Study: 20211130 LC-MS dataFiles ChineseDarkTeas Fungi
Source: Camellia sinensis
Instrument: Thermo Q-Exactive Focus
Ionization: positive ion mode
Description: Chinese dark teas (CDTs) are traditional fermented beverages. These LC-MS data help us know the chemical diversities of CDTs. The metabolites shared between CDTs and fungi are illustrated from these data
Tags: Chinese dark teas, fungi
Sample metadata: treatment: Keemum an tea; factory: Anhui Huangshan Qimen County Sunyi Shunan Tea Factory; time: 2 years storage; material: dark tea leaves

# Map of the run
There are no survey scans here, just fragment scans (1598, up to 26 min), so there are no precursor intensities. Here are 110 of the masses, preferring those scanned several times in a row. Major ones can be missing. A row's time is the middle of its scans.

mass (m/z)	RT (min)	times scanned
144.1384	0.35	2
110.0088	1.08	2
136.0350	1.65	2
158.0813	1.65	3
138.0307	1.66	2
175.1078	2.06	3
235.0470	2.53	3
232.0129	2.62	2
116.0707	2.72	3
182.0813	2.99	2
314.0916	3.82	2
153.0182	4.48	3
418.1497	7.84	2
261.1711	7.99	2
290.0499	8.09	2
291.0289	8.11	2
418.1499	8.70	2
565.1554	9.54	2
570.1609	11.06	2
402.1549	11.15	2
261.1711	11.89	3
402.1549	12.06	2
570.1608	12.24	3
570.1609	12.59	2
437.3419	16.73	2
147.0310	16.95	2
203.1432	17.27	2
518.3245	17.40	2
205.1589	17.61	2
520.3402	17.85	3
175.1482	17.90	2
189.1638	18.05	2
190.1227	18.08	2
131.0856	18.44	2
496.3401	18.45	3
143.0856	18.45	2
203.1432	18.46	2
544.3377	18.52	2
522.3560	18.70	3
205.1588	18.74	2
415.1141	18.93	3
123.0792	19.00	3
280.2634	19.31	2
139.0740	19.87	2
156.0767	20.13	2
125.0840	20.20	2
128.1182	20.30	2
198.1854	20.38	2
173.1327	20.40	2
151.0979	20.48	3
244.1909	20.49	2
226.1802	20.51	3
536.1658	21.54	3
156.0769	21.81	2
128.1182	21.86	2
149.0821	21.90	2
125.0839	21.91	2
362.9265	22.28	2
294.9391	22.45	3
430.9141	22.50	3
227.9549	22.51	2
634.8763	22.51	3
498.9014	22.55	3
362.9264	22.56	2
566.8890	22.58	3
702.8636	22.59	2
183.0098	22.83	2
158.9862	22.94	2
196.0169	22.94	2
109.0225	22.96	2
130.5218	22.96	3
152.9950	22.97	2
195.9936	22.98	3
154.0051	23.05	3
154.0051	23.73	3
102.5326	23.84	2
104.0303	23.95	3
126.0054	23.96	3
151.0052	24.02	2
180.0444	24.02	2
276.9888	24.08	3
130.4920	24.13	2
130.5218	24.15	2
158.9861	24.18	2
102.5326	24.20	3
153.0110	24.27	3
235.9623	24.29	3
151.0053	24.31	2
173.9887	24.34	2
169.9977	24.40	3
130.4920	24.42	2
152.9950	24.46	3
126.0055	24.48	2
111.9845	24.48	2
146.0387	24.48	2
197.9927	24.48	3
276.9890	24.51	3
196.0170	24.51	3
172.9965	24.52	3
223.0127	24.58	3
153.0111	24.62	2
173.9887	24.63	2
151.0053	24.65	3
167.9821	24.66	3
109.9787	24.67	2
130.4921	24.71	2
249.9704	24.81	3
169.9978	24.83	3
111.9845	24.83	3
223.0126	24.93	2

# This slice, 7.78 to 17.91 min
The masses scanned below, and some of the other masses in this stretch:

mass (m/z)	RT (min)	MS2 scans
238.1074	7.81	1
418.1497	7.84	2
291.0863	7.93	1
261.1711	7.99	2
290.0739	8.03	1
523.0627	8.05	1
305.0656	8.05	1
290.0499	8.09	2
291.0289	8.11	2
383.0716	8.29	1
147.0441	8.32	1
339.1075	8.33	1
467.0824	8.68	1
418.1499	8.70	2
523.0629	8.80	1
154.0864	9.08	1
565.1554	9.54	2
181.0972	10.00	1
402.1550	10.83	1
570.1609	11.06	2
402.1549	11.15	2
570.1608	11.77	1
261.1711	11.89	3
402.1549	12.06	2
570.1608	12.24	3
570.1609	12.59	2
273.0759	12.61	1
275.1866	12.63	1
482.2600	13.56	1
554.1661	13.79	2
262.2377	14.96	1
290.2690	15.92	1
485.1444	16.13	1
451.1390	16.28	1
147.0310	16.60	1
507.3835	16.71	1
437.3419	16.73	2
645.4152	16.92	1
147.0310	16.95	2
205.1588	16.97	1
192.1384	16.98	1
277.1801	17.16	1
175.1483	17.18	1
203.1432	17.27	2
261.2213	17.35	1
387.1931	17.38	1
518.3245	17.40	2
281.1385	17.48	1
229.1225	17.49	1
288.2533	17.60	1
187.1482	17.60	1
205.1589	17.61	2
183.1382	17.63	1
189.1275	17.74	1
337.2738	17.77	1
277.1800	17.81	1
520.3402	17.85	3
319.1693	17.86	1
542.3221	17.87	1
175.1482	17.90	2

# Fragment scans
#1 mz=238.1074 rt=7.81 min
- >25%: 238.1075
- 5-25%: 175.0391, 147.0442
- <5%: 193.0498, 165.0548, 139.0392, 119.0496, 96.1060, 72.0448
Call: The ion is C12H16NO4+.
Assigned peaks:
72.0448: C3H6NO+
119.0496: C8H7O+
139.0392: C7H7O3+ loss of C5H9NO
147.0442: C9H7O2+ loss of C3H9NO2
165.0548: C9H9O3+ loss of C3H7NO
175.0391: C10H7O3+
193.0498: C10H9O4+ loss of C2H7N
238.1075: precursor

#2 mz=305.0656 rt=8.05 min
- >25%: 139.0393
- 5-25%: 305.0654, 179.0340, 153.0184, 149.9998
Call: The ion is C15H13O7+.
Candidates for C15H14O8 [M+H-H2O]+, with the chance of each:
Leucodelphinidin, Oc1cc(O)c2c(c1)OC(c1cc(O)c(O)c(O)c1)C(O)C2O, p=0.22
not listed, p=0.78
Assigned peaks:
139.0393: C7H7O3+
153.0184: C7H5O4+
179.0340: C9H7O4+
305.0654: precursor

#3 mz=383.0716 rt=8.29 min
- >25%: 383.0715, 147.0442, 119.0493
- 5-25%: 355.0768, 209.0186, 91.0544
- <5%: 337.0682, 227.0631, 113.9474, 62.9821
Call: Precursor loses CO to 355.0768. By mass alone: 91.0544 C7H7+. Formula candidates: C17H20O6PS+, score 0.48; C18H20ClO5S+, score 0.44.

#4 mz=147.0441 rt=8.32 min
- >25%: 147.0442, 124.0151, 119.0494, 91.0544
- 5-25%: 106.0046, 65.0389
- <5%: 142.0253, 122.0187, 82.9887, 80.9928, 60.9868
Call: The ion is C9H7O2+.
Assigned peaks:
65.0389: C5H5+ loss of C4H2O2
91.0544: C7H7+ loss of C2O2
119.0494: C8H7O+ loss of CO
147.0442: precursor

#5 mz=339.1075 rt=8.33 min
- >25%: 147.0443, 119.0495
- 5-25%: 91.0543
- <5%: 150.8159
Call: Tentatively 4-P-Coumaroylquinic acid, O=C(C=Cc1ccc(O)cc1)OC1C(O)CC(O)(C(=O)O)CC1O or a related isomer (C16H18O8, [M+H]+).
Assigned peaks:
91.0543: C7H7+
119.0495: C8H7O+
147.0443: C9H7O2+

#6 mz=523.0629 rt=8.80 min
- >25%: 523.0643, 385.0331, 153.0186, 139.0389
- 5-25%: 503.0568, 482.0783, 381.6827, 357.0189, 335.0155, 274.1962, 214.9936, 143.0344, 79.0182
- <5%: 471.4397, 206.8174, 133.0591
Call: By mass alone: 143.0344 C6H7O4+, 139.0389 C7H7O3+, 79.0182 C5H3O+.

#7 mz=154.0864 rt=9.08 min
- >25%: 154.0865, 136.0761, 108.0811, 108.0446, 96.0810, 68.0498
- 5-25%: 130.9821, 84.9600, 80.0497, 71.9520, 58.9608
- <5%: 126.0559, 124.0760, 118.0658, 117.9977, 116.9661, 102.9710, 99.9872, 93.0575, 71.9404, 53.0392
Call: Likely formula C8H11NO2 ([M+H]+, ion C8H12NO2+).
Candidates for C8H11NO2 [M+H]+, with the chance of each:
CCn1cccc1C(=O)CO (in silico), p=0.18
not listed, p=0.82
Assigned peaks:
68.0498: C4H6N+ loss of C4H6O2
80.0497: C5H6N+ loss of C3H6O2
96.0810: C6H10N+ loss of C2H2O2
108.0446: C6H6NO+ loss of C2H6O
108.0811: C7H10N+ loss of CH2O2
126.0559: C6H8NO2+ loss of C2H4
136.0761: C8H10NO+ loss of H2O
154.0865: precursor

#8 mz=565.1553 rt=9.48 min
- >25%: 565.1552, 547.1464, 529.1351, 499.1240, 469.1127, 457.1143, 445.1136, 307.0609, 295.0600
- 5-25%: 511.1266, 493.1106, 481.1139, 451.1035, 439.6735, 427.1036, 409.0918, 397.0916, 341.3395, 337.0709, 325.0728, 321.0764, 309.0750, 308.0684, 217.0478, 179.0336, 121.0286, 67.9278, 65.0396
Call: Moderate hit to Schaftoside, O=c1cc(-c2ccc(O)cc2)oc2c(C3OCC(O)C(O)C3O)c(O)c(C3OC(CO)C(O)C(O)C3O)c(O)c12; C26H28O14 as [M+H]+. The formula is firmer than the structure. Compound class: Phenylpropanoids and polyketides / Flavonoids.
Assigned peaks:
121.0286: C7H5O2+
295.0600: C17H11O5+
307.0609: C18H11O5+
308.0684: C18H12O5+•
321.0764: C19H13O5+
337.0709: C19H13O6+
397.0916: C21H17O8+
427.1036: C22H19O9+
445.1136: C22H21O10+
451.1035: C24H19O9+
457.1143: C23H21O10+
469.1127: C24H21O10+
481.1139: C25H21O10+
499.1240: C25H23O11+
529.1351: C26H25O12+ loss of 2 H2O
547.1464: C26H27O13+ loss of H2O
565.1552: precursor

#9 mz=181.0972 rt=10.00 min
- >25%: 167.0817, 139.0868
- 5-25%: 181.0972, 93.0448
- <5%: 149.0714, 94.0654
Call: The ion is C9H13N2O2+. Class: Pyridines and derivatives.
Assigned peaks:
93.0448: C5H5N2+ loss of C4H8O2
139.0868: C7H11N2O+ loss of C2H2O
167.0817: C8H11N2O2+ loss of CH2
181.0972: precursor

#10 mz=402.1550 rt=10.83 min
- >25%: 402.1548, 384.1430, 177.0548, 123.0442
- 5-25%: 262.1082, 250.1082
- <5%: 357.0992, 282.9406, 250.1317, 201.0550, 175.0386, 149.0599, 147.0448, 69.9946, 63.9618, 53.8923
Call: Likely Puerins I-IV, CCN1C(=O)CCC1c1c(O)cc(O)c2c1OC(c1ccc(O)c(O)c1)C(O)C2 or a close isomer (C21H23NO7, [M+H]+). Class: Flavonoids.
Candidates for C21H23NO7 [M+H]+, with the chance of each:
Puerins I-IV, CCN1C(=O)CCC1c1c(O)cc(O)c2c1OC(c1ccc(O)c(O)c1)C(O)C2, p=0.35
CCN1C(=O)CCC1c1c(O)cc2c(c1O)CC(O)C(c1ccc(O)c(O)c1)O2 (in silico), p=0.03
not listed, p=0.62
Assigned peaks:
123.0442: C7H7O2+
147.0448: C9H7O2+
149.0599: C9H9O2+
175.0386: C10H7O3+
177.0548: C10H9O3+
201.0550: C12H9O3+
250.1082: C13H16NO4+
262.1082: C14H16NO4+
402.1548: precursor

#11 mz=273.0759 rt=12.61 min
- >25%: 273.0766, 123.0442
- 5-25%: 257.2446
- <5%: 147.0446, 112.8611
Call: Likely formula C15H12O5 ([M+H]+, ion C15H13O5+).
Assigned peaks:
123.0442: C7H7O2+
147.0446: C9H7O2+
273.0766: precursor

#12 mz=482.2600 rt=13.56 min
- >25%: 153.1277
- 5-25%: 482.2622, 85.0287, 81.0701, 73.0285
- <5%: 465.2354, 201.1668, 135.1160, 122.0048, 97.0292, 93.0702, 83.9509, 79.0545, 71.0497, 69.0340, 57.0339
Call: Likely formula C21H36O11 ([M+NH4]+, ion C21H40NO11+).
Assigned peaks:
57.0339: C3H5O+
73.0285: C3H5O2+
81.0701: C6H9+
85.0287: C4H5O2+
97.0292: C5H5O2+
153.1277: C10H17O+
482.2622: precursor

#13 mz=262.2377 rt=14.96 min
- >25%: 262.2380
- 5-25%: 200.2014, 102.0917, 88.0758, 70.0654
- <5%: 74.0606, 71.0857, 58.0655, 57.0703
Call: The ion is C14H32NO3+. Class: Organonitrogen compounds.
Assigned peaks:
57.0703: C4H9+
58.0655: C3H8N+
70.0654: C4H8N+
71.0857: C5H11+
74.0606: C3H8NO+
88.0758: C4H10NO+
102.0917: C5H12NO+
200.2014: C12H26NO+ loss of C2H6O2
262.2380: precursor

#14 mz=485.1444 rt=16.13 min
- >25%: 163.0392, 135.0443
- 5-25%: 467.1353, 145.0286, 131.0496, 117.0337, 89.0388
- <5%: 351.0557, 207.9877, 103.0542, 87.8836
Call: The ion is C25H25O10+. Class: Organooxygen compounds.
Assigned peaks:
89.0388: C7H5+
117.0337: C8H5O+
131.0496: C9H7O+
135.0443: C8H7O2+
145.0286: C9H5O2+
163.0392: C9H7O3+
467.1353: C25H23O9+ loss of H2O

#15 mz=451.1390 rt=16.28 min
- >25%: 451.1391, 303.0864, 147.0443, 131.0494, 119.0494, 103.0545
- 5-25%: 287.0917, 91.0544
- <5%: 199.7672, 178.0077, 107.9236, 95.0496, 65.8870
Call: The ion is C25H23O8+.
Assigned peaks:
91.0544: C7H7+
103.0545: C8H7+
119.0494: C8H7O+
131.0494: C9H7O+
147.0443: C9H7O2+
287.0917: C16H15O5+
303.0864: C16H15O6+
451.1391: precursor

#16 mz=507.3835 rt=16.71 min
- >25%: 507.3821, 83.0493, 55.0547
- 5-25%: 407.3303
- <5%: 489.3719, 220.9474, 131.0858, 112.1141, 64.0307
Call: By mass alone: 83.0493 C5H7O+, 55.0547 C4H7+. Formula candidates: C26H55N2O5S+, score 0.13.

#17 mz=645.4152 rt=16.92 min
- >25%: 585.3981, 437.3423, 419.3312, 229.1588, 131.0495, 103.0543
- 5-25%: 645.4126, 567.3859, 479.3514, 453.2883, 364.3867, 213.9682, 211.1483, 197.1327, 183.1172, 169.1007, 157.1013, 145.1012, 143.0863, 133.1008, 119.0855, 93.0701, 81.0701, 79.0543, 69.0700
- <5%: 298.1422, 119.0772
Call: The ion is C41H57O6+.
Assigned peaks:
69.0700: C5H9+
79.0543: C6H7+
81.0701: C6H9+
93.0701: C7H9+
103.0543: C8H7+
119.0855: C9H11+
131.0495: C9H7O+
133.1008: C10H13+
143.0863: C11H11+
145.1012: C11H13+
157.1013: C12H13+
169.1007: C13H13+
183.1172: C14H15+
197.1327: C15H17+
211.1483: C16H19+
229.1588: C16H21O+
419.3312: C30H43O+
437.3423: C30H45O2+
479.3514: C32H47O3+
567.3859: C39H51O3+ loss of C2H6O3
645.4126: precursor

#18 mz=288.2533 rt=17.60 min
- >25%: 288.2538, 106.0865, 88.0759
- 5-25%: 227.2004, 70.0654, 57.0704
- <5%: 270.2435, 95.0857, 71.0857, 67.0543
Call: Putatively Lauryl diethanolamide (C16H33NO3, [M+H]+): C(CCCCCCCC)CCC(=O)N(CCO)CCO Branching and double-bond position are not determined by this spectrum. Compound class: Lipids and lipid-like molecules / Fatty Acyls.
Assigned peaks:
57.0704: C4H9+
67.0543: C5H7+
70.0654: C4H8N+
71.0857: C5H11+
88.0759: C4H10NO+
95.0857: C7H11+
106.0865: C4H12NO2+
227.2004: C14H27O2+ loss of C2H7NO
270.2435: C16H32NO2+ loss of H2O
288.2538: precursor

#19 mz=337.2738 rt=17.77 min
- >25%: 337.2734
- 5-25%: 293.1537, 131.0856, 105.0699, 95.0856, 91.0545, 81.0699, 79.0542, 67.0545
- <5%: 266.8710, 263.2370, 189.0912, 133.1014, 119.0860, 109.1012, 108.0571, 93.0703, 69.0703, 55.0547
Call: The ion is C21H37O3+.
Assigned peaks:
55.0547: C4H7+
67.0545: C5H7+
69.0703: C5H9+
79.0542: C6H7+
81.0699: C6H9+
91.0545: C7H7+
93.0703: C7H9+
95.0856: C7H11+
105.0699: C8H9+
108.0571: C7H8O+•
109.1012: C8H13+
119.0860: C9H11+
131.0856: C10H11+
133.1014: C10H13+
263.2370: C18H31O+ loss of C3H6O2
337.2734: precursor

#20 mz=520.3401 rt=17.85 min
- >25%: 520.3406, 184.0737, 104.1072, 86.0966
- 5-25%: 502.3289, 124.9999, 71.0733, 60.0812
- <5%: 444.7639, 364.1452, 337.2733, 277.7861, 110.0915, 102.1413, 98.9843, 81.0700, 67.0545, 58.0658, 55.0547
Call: LPC 18:2, C26H50NO7P, [M+H]+; lysophosphatidylcholine by its class-specific fragments.
Assigned peaks:
60.0812: C3H10N+
67.0545: C5H7+
86.0966: C5H12N+
98.9843: H4O4P+
104.1072: C5H14NO+
124.9999: C2H6O4P+
184.0737: C5H15NO4P+
502.3289: C26H49NO6P+ loss of H2O
520.3406: precursor

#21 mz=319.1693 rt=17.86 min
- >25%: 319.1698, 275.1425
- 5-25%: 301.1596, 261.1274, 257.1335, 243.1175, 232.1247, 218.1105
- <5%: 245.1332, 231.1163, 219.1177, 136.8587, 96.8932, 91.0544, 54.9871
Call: Tentative composition C22H23O2+.
Assigned peaks:
91.0544: C7H7+
219.1177: C17H15+
231.1163: C18H15+ loss of C4H8O2
232.1247: C18H16+•
243.1175: C19H15+ loss of C3H8O2
245.1332: C19H17+ loss of C3H6O2
257.1335: C20H17+ loss of C2H6O2
261.1274: C19H17O+ loss of C3H6O
301.1596: C22H21O+ loss of H2O
319.1698: precursor

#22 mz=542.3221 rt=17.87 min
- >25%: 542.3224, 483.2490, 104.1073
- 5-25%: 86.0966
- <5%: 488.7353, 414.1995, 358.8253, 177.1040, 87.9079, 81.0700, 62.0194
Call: Appears at about the same time as scan 20, and together they fit one molecule, C26H50NO7P, as [M+H]+ there and [M+Na]+ here. So this ion is probably C26H50NNaO7P+.
Assigned peaks:
81.0700: C6H9+
86.0966: C5H12N+
104.1073: C5H14NO+
483.2490: C23H41NaO7P+ loss of C3H9N
542.3224: precursor

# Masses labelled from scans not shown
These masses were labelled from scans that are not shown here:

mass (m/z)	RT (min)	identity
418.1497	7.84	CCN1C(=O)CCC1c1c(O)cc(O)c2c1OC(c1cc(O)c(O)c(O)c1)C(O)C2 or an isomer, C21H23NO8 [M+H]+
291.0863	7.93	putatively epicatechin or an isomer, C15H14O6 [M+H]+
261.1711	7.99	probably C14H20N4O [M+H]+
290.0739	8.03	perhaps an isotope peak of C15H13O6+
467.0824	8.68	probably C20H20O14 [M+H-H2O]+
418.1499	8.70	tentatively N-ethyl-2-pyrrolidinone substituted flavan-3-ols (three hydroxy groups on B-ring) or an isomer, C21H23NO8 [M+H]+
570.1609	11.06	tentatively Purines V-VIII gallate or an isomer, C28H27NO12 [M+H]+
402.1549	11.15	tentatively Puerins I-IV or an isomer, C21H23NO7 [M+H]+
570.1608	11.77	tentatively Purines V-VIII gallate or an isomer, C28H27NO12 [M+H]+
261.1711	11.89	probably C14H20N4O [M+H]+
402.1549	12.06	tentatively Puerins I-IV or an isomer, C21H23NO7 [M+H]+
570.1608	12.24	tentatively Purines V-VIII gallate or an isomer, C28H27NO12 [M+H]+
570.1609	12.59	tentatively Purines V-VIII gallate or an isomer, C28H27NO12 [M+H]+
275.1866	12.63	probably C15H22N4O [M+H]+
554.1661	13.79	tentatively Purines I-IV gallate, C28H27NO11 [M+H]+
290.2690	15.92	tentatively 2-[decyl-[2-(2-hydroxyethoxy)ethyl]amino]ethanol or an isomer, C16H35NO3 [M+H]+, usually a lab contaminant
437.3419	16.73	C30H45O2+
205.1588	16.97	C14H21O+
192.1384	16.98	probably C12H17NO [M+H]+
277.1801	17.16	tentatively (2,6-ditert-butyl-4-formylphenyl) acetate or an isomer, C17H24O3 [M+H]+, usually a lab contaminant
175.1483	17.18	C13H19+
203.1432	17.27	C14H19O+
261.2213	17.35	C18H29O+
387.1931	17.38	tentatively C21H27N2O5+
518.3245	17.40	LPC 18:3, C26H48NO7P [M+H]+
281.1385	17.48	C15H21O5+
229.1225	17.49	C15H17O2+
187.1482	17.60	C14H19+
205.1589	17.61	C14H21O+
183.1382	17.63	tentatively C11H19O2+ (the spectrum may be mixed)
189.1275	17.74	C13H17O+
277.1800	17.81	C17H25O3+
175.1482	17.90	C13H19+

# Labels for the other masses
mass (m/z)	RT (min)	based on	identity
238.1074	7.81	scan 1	C12H16NO4+
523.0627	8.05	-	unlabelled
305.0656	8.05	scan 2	C15H13O7+
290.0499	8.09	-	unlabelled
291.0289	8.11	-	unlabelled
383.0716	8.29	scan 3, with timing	probably [M+2Na-H]+ of the molecule that gives 339.1075 (tentatively 4-P-Coumaroylquinic acid or an isomer)
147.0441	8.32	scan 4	C9H7O2+
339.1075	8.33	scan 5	tentatively 4-P-Coumaroylquinic acid or an isomer, C16H18O8 [M+H]+
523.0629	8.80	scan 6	unlabelled
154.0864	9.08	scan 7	probably C8H11NO2 [M+H]+
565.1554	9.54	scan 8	tentatively Schaftoside or an isomer, C26H28O14 [M+H]+
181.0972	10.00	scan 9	C9H13N2O2+
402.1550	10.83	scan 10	likely Puerins I-IV or an isomer, C21H23NO7 [M+H]+
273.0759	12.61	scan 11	probably C15H12O5 [M+H]+
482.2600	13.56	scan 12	probably C21H36O11 [M+NH4]+
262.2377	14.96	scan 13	C14H32NO3+
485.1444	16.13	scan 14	C25H25O10+
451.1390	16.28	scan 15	C25H23O8+
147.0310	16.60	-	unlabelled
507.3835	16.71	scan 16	unlabelled
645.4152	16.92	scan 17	C41H57O6+
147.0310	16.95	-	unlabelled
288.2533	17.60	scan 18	putatively Lauryl diethanolamide or an isomer, C16H33NO3 [M+H]+, usually a lab contaminant
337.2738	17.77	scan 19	C21H37O3+
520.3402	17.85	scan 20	LPC 18:2, C26H50NO7P [M+H]+
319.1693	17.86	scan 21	tentatively C22H23O2+
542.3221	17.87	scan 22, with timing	probably [M+Na]+ of the molecule that gives 520.3402 (LPC 18:2)

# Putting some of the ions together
- At 8.33 min, 2 masses probably come from one molecule, tentatively 4-P-Coumaroylquinic acid or an isomer (C16H18O8): 339.1075 [M+H]+ and 383.0716 [M+2Na-H]+.
- At 17.85 min, 2 masses probably come from one molecule, LPC 18:2 (C26H50NO7P): 520.3402 [M+H]+ and 542.3221 [M+Na]+.